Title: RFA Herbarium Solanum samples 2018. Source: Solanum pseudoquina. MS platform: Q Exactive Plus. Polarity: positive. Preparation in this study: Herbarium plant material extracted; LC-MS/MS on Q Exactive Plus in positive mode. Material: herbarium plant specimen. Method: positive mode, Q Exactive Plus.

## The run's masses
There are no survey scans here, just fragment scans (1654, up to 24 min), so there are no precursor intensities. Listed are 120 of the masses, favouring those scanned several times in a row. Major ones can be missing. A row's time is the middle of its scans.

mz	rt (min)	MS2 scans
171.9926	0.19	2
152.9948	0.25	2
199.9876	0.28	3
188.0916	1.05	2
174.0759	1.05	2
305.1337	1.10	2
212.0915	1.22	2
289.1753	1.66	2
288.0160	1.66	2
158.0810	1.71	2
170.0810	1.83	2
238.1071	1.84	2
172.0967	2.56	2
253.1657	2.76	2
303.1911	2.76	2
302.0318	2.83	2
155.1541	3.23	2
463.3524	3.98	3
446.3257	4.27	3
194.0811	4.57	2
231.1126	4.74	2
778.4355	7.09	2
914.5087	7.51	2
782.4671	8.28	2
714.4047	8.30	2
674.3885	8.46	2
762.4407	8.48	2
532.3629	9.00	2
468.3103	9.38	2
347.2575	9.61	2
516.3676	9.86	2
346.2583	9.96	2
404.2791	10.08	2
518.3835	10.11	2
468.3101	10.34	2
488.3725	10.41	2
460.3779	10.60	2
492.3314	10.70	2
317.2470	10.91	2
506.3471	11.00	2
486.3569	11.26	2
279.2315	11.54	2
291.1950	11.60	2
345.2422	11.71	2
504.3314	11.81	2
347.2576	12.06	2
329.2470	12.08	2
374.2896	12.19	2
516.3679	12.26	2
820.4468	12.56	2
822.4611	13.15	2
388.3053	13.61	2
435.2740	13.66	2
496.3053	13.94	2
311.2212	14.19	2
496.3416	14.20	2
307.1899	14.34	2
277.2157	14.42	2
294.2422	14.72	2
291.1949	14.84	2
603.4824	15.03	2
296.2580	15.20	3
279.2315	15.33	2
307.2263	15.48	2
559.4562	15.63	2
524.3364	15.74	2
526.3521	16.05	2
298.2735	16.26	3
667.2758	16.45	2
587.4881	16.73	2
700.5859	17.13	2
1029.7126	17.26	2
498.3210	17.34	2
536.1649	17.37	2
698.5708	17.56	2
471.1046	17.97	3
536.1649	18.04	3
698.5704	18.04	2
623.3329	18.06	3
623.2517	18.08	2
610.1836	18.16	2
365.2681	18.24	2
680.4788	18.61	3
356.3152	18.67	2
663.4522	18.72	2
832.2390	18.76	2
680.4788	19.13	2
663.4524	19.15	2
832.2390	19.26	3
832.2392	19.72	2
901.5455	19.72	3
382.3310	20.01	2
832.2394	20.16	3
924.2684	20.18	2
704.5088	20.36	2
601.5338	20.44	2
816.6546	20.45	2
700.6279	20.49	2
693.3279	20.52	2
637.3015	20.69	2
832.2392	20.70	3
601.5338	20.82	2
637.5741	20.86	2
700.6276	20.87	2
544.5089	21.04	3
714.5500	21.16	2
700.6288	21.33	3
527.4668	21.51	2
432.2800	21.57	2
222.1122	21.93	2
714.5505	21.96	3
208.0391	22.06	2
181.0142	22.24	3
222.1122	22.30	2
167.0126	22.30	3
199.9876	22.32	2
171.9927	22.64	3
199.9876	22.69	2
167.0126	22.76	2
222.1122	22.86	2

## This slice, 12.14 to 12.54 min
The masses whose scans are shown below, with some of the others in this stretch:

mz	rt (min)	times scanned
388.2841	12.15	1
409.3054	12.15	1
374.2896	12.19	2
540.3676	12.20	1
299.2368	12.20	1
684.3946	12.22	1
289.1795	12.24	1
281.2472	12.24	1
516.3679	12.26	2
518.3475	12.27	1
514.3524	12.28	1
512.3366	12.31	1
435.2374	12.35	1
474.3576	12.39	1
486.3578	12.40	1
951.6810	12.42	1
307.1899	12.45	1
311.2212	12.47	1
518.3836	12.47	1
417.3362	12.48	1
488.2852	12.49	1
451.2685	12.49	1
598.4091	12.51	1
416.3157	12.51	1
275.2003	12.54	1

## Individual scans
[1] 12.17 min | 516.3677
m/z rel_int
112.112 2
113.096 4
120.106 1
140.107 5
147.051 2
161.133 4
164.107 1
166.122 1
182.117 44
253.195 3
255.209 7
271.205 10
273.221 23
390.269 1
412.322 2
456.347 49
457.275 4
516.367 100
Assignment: Tentative composition C31H50NO5+. Likely class: Steroids and steroid derivatives.
Peak formulas, by exact mass:
  m/z 113.096 C7H13O+
  m/z 140.107 C8H14NO+
  m/z 161.133 C12H17+
  m/z 182.117 C10H16NO2+
  m/z 253.195 C19H25+
  m/z 271.205 C19H27O+
  m/z 273.221 C19H29O+
  m/z 412.322 C27H42NO2+
  m/z 456.347 C29H46NO3+ (loss of C2H4O2)
  m/z 516.367 precursor

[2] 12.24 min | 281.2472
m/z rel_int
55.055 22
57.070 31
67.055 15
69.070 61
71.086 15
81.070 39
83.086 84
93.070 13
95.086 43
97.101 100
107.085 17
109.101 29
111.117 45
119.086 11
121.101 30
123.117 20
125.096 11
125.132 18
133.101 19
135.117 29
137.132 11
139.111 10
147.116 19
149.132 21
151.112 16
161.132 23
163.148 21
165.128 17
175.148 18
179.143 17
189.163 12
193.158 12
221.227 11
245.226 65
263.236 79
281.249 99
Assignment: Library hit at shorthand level: FA 18:2 | C18H32O2 | [M+H]+. Compound class: fatty acid.
Peak formulas, by exact mass:
  m/z 57.070 C4H9+
  m/z 67.055 C5H7+
  m/z 69.070 C5H9+
  m/z 71.086 C5H11+
  m/z 81.070 C6H9+
  m/z 83.086 C6H11+
  m/z 93.070 C7H9+
  m/z 95.086 C7H11+
  m/z 97.101 C7H13+
  m/z 107.085 C8H11+
  m/z 109.101 C8H13+
  m/z 111.117 C8H15+
  m/z 119.086 C9H11+
  m/z 121.101 C9H13+
  m/z 123.117 C9H15+
  m/z 125.096 C8H13O+
  m/z 125.132 C9H17+
  m/z 133.101 C10H13+
  m/z 135.117 C10H15+
  m/z 137.132 C10H17+
  m/z 139.111 C9H15O+
  m/z 147.116 C11H15+
  m/z 149.132 C11H17+
  m/z 151.112 C10H15O+
  m/z 163.148 C12H19+
  m/z 165.128 C11H17O+
  m/z 179.143 C12H19O+
  m/z 193.158 C13H21O+ (loss of C5H12O)
  m/z 221.227 C16H29+ (loss of C2H4O2)
  m/z 245.226 C18H29+ (loss of 2 H2O)
  m/z 263.236 C18H31O+ (loss of H2O)
  m/z 281.249 precursor

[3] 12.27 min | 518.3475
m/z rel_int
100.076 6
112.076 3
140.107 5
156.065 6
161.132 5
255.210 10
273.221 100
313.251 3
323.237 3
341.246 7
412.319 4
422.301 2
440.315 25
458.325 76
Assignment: Tentative composition C30H48NO6+.
Peak formulas, by exact mass:
  m/z 100.076 C5H10NO+
  m/z 140.107 C8H14NO+
  m/z 156.065 C7H10NO3+
  m/z 161.132 C12H17+
  m/z 255.210 C19H27+
  m/z 273.221 C19H29O+
  m/z 440.315 C28H42NO3+ (loss of C2H6O3)
  m/z 458.325 C28H44NO4+ (loss of C2H4O2)

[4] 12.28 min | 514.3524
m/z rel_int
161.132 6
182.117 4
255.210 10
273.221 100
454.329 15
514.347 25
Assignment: The ion is C31H48NO5+. Likely class: Steroids and steroid derivatives.
Peak formulas, by exact mass:
  m/z 161.132 C12H17+
  m/z 255.210 C19H27+
  m/z 273.221 C19H29O+
  m/z 514.347 precursor

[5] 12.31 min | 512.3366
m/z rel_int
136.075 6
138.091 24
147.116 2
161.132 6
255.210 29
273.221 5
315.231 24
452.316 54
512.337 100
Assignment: Tentative composition C31H46NO5+.
Peak formulas, by exact mass:
  m/z 136.075 C8H10NO+
  m/z 138.091 C8H12NO+
  m/z 161.132 C12H17+
  m/z 255.210 C19H27+
  m/z 273.221 C19H29O+
  m/z 315.231 C21H31O2+
  m/z 452.316 C29H42NO3+ (loss of C2H4O2)
  m/z 512.337 precursor

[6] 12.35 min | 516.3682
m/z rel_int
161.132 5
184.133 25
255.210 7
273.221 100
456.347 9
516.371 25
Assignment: C31H50NO5+; most likely C31H49NO5 as [M+H]+. No structure assigned.
Structure candidates for C31H49NO5 [M+H]+, most likely first:
  37% CC(=O)OC1CCC2(C)C(CCC3C2CCC2(C)C3CC3OC4(OCC(C)CC4C(C)=NO)C(C)C32)C1
  63% other
Peak formulas, by exact mass:
  m/z 161.132 C12H17+
  m/z 184.133 C10H18NO2+
  m/z 255.210 C19H27+
  m/z 273.221 C19H29O+
  m/z 456.347 C29H46NO3+ (loss of C2H4O2)
  m/z 516.371 precursor

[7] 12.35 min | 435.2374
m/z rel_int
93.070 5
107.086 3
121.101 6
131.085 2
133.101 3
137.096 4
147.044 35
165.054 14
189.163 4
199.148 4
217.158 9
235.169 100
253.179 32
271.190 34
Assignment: The ion is C24H35O7+.
Peak formulas, by exact mass:
  m/z 93.070 C7H9+
  m/z 121.101 C9H13+
  m/z 137.096 C9H13O+
  m/z 147.044 C9H7O2+
  m/z 165.054 C9H9O3+
  m/z 199.148 C15H19+
  m/z 217.158 C15H21O+
  m/z 235.169 C15H23O2+
  m/z 253.179 C15H25O3+
  m/z 271.190 C15H27O4+

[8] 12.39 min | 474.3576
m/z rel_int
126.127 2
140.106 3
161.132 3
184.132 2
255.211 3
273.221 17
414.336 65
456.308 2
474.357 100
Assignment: Mass differences fit C2H4O2 to 414.336. Candidate ion formulas, none certain: C29H48NO4+ 0.89. If right, neutral C29H47NO4, [M+H]+. Assuming C29H48NO4+: fragment formulas: 414.336 C27H44NO2+, 273.221 C19H29O+, 255.211 C19H27+, 161.132 C12H17+, 140.106 C8H14NO+. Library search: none.

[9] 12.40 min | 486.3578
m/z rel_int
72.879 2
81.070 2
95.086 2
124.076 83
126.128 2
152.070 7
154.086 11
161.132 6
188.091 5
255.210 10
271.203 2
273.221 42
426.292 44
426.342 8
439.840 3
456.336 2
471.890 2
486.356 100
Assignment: [M+H]+ of C30H47NO4; a weak lead is CC(=O)OC1CCC2(C)C(CCC3C2CCC2(C)C3CC3OC4(CCC(C)CN4C=O)C(C)C32)C1 or something close to it. Likely class: Steroids and steroid derivatives.
Structure candidates for C30H47NO4 [M+H]+, most likely first:
  28% CC(=O)OC1CCC2(C)C(CCC3C2CCC2(C)C3CC3OC4(CCC(C)CN4C=O)C(C)C32)C1
  72% other
Peak formulas, by exact mass:
  m/z 124.076 C7H10NO+
  m/z 152.070 C8H10NO2+
  m/z 154.086 C8H12NO2+
  m/z 161.132 C12H17+
  m/z 188.091 C8H14NO4+
  m/z 255.210 C19H27+
  m/z 273.221 C19H29O+
  m/z 486.356 precursor

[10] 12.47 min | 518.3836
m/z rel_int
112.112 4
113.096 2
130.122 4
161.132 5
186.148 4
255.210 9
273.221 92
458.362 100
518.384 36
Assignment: The ion is C31H52NO5+. Likely class: Steroids and steroid derivatives.
Peak formulas, by exact mass:
  m/z 112.112 C7H14N+
  m/z 161.132 C12H17+
  m/z 186.148 C10H20NO2+
  m/z 255.210 C19H27+
  m/z 273.221 C19H29O+
  m/z 458.362 C29H48NO3+ (loss of C2H4O2)
  m/z 518.384 precursor

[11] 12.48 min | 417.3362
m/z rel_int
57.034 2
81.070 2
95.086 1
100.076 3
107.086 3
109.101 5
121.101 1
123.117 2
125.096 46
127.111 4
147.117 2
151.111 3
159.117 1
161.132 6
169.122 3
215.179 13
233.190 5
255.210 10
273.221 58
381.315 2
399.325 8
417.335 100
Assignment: The ion is C27H45O3+.
Peak formulas, by exact mass:
  m/z 107.086 C8H11+
  m/z 109.101 C8H13+
  m/z 125.096 C8H13O+
  m/z 127.111 C8H15O+
  m/z 151.111 C10H15O+
  m/z 161.132 C12H17+
  m/z 169.122 C10H17O2+
  m/z 215.179 C16H23+
  m/z 233.190 C16H25O+
  m/z 255.210 C19H27+
  m/z 273.221 C19H29O+
  m/z 399.325 C27H43O2+ (loss of H2O)
  m/z 417.335 precursor

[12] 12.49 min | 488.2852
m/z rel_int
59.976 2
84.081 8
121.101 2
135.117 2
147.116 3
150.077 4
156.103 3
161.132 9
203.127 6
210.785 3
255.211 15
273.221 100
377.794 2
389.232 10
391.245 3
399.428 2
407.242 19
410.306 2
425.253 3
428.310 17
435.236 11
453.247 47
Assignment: Mass differences fit H2O + NH3 to 453.247. Candidate ion formulas, none certain: C24H42NO9+ 0.70. Assuming C24H42NO9+: fragment formulas: 453.247 C24H37O8+, 435.236 C24H35O7+, 407.242 C23H35O6+, 389.232 C23H33O5+, 273.221 C19H29O+, 255.211 C19H27+, 203.127 C10H19O4+, 161.132 C12H17+. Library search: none.

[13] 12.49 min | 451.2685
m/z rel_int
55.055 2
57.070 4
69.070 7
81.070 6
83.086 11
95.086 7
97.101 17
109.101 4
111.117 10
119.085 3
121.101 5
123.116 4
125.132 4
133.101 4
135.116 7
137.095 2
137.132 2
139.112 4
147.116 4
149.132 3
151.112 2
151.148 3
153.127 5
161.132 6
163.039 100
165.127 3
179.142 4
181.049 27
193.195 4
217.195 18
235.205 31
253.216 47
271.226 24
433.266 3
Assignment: C25H39O7+; most likely C25H38O7 as [M+H]+. No structure assigned.
Structure candidates for C25H38O7 [M+H]+, most likely first:
  11% O=C(O)CCCCCCCCC(CCCCCCO)OC(=O)C=Cc1ccc(O)c(O)c1 (in silico)
  89% other
Peak formulas, by exact mass:
  m/z 69.070 C5H9+
  m/z 81.070 C6H9+
  m/z 83.086 C6H11+
  m/z 95.086 C7H11+
  m/z 97.101 C7H13+
  m/z 111.117 C8H15+
  m/z 121.101 C9H13+
  m/z 133.101 C10H13+
  m/z 135.116 C10H15+
  m/z 153.127 C10H17O+
  m/z 161.132 C12H17+
  m/z 163.039 C9H7O3+
  m/z 181.049 C9H9O4+
  m/z 217.195 C16H25+
  m/z 235.205 C16H27O+
  m/z 253.216 C16H29O2+
  m/z 271.226 C16H31O3+

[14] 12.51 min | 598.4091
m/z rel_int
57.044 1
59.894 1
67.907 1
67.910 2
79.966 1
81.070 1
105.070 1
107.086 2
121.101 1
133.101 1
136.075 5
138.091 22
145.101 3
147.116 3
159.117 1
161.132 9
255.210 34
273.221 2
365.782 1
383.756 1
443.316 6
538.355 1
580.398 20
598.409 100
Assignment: The ion is C36H56NO6+. Likely class: Steroids and steroid derivatives.
Peak formulas, by exact mass:
  m/z 107.086 C8H11+
  m/z 136.075 C8H10NO+
  m/z 138.091 C8H12NO+
  m/z 145.101 C11H13+
  m/z 147.116 C11H15+
  m/z 161.132 C12H17+
  m/z 255.210 C19H27+
  m/z 273.221 C19H29O+
  m/z 443.316 C28H43O4+
  m/z 580.398 C36H54NO5+ (loss of H2O)
  m/z 598.409 precursor

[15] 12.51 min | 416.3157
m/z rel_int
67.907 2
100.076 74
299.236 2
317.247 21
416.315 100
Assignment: C26H42NO3+; most likely C26H41NO3 as [M+H]+. No structure assigned.
Structure candidates for C26H41NO3 [M+H]+, most likely first:
  37% CC1=C2C3OC(CN4CCC4)OC3C3(C)CCC4OCC4C3CC(C)(CC1)C2(C)C
  4% CC1CC2C3CCC4(C)C(C(=O)CN5CCOCC5)CCC4C3CCC2C2CC12O
  4% CC1C2C3CCC4C(CCC5(C)C(C(=O)CN6CCOCC6)CCC45)C3CCC12O
  55% other
Peak formulas, by exact mass:
  m/z 100.076 C5H10NO+
  m/z 317.247 C21H33O2+ (loss of C5H9NO)
  m/z 416.315 precursor

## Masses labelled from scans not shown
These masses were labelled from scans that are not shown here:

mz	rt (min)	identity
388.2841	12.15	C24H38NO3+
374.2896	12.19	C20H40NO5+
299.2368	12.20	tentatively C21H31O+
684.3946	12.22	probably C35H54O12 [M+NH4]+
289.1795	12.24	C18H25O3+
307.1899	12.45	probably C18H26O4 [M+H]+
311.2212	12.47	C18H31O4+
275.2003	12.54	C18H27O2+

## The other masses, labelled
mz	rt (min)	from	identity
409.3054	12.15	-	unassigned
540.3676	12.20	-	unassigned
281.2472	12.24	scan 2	putatively FA 18:2, C18H32O2 [M+H]+
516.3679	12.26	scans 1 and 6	probably C31H49NO5 [M+H]+
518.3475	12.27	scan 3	tentatively C30H48NO6+
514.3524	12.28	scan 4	C31H48NO5+
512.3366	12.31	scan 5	tentatively C31H46NO5+
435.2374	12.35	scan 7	C24H35O7+
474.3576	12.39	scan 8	unassigned
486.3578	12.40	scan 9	tentatively CC(=O)OC1CCC2(C)C(CCC3C2CCC2(C)C3CC3OC4(CCC(C)CN4C=O)C(C)C32)C1 or an isomer, C30H47NO4 [M+H]+
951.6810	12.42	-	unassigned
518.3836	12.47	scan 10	C31H52NO5+
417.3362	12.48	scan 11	C27H45O3+
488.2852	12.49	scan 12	unassigned
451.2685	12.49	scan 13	probably C25H38O7 [M+H]+
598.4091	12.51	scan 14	C36H56NO6+
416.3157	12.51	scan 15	probably C26H41NO3 [M+H]+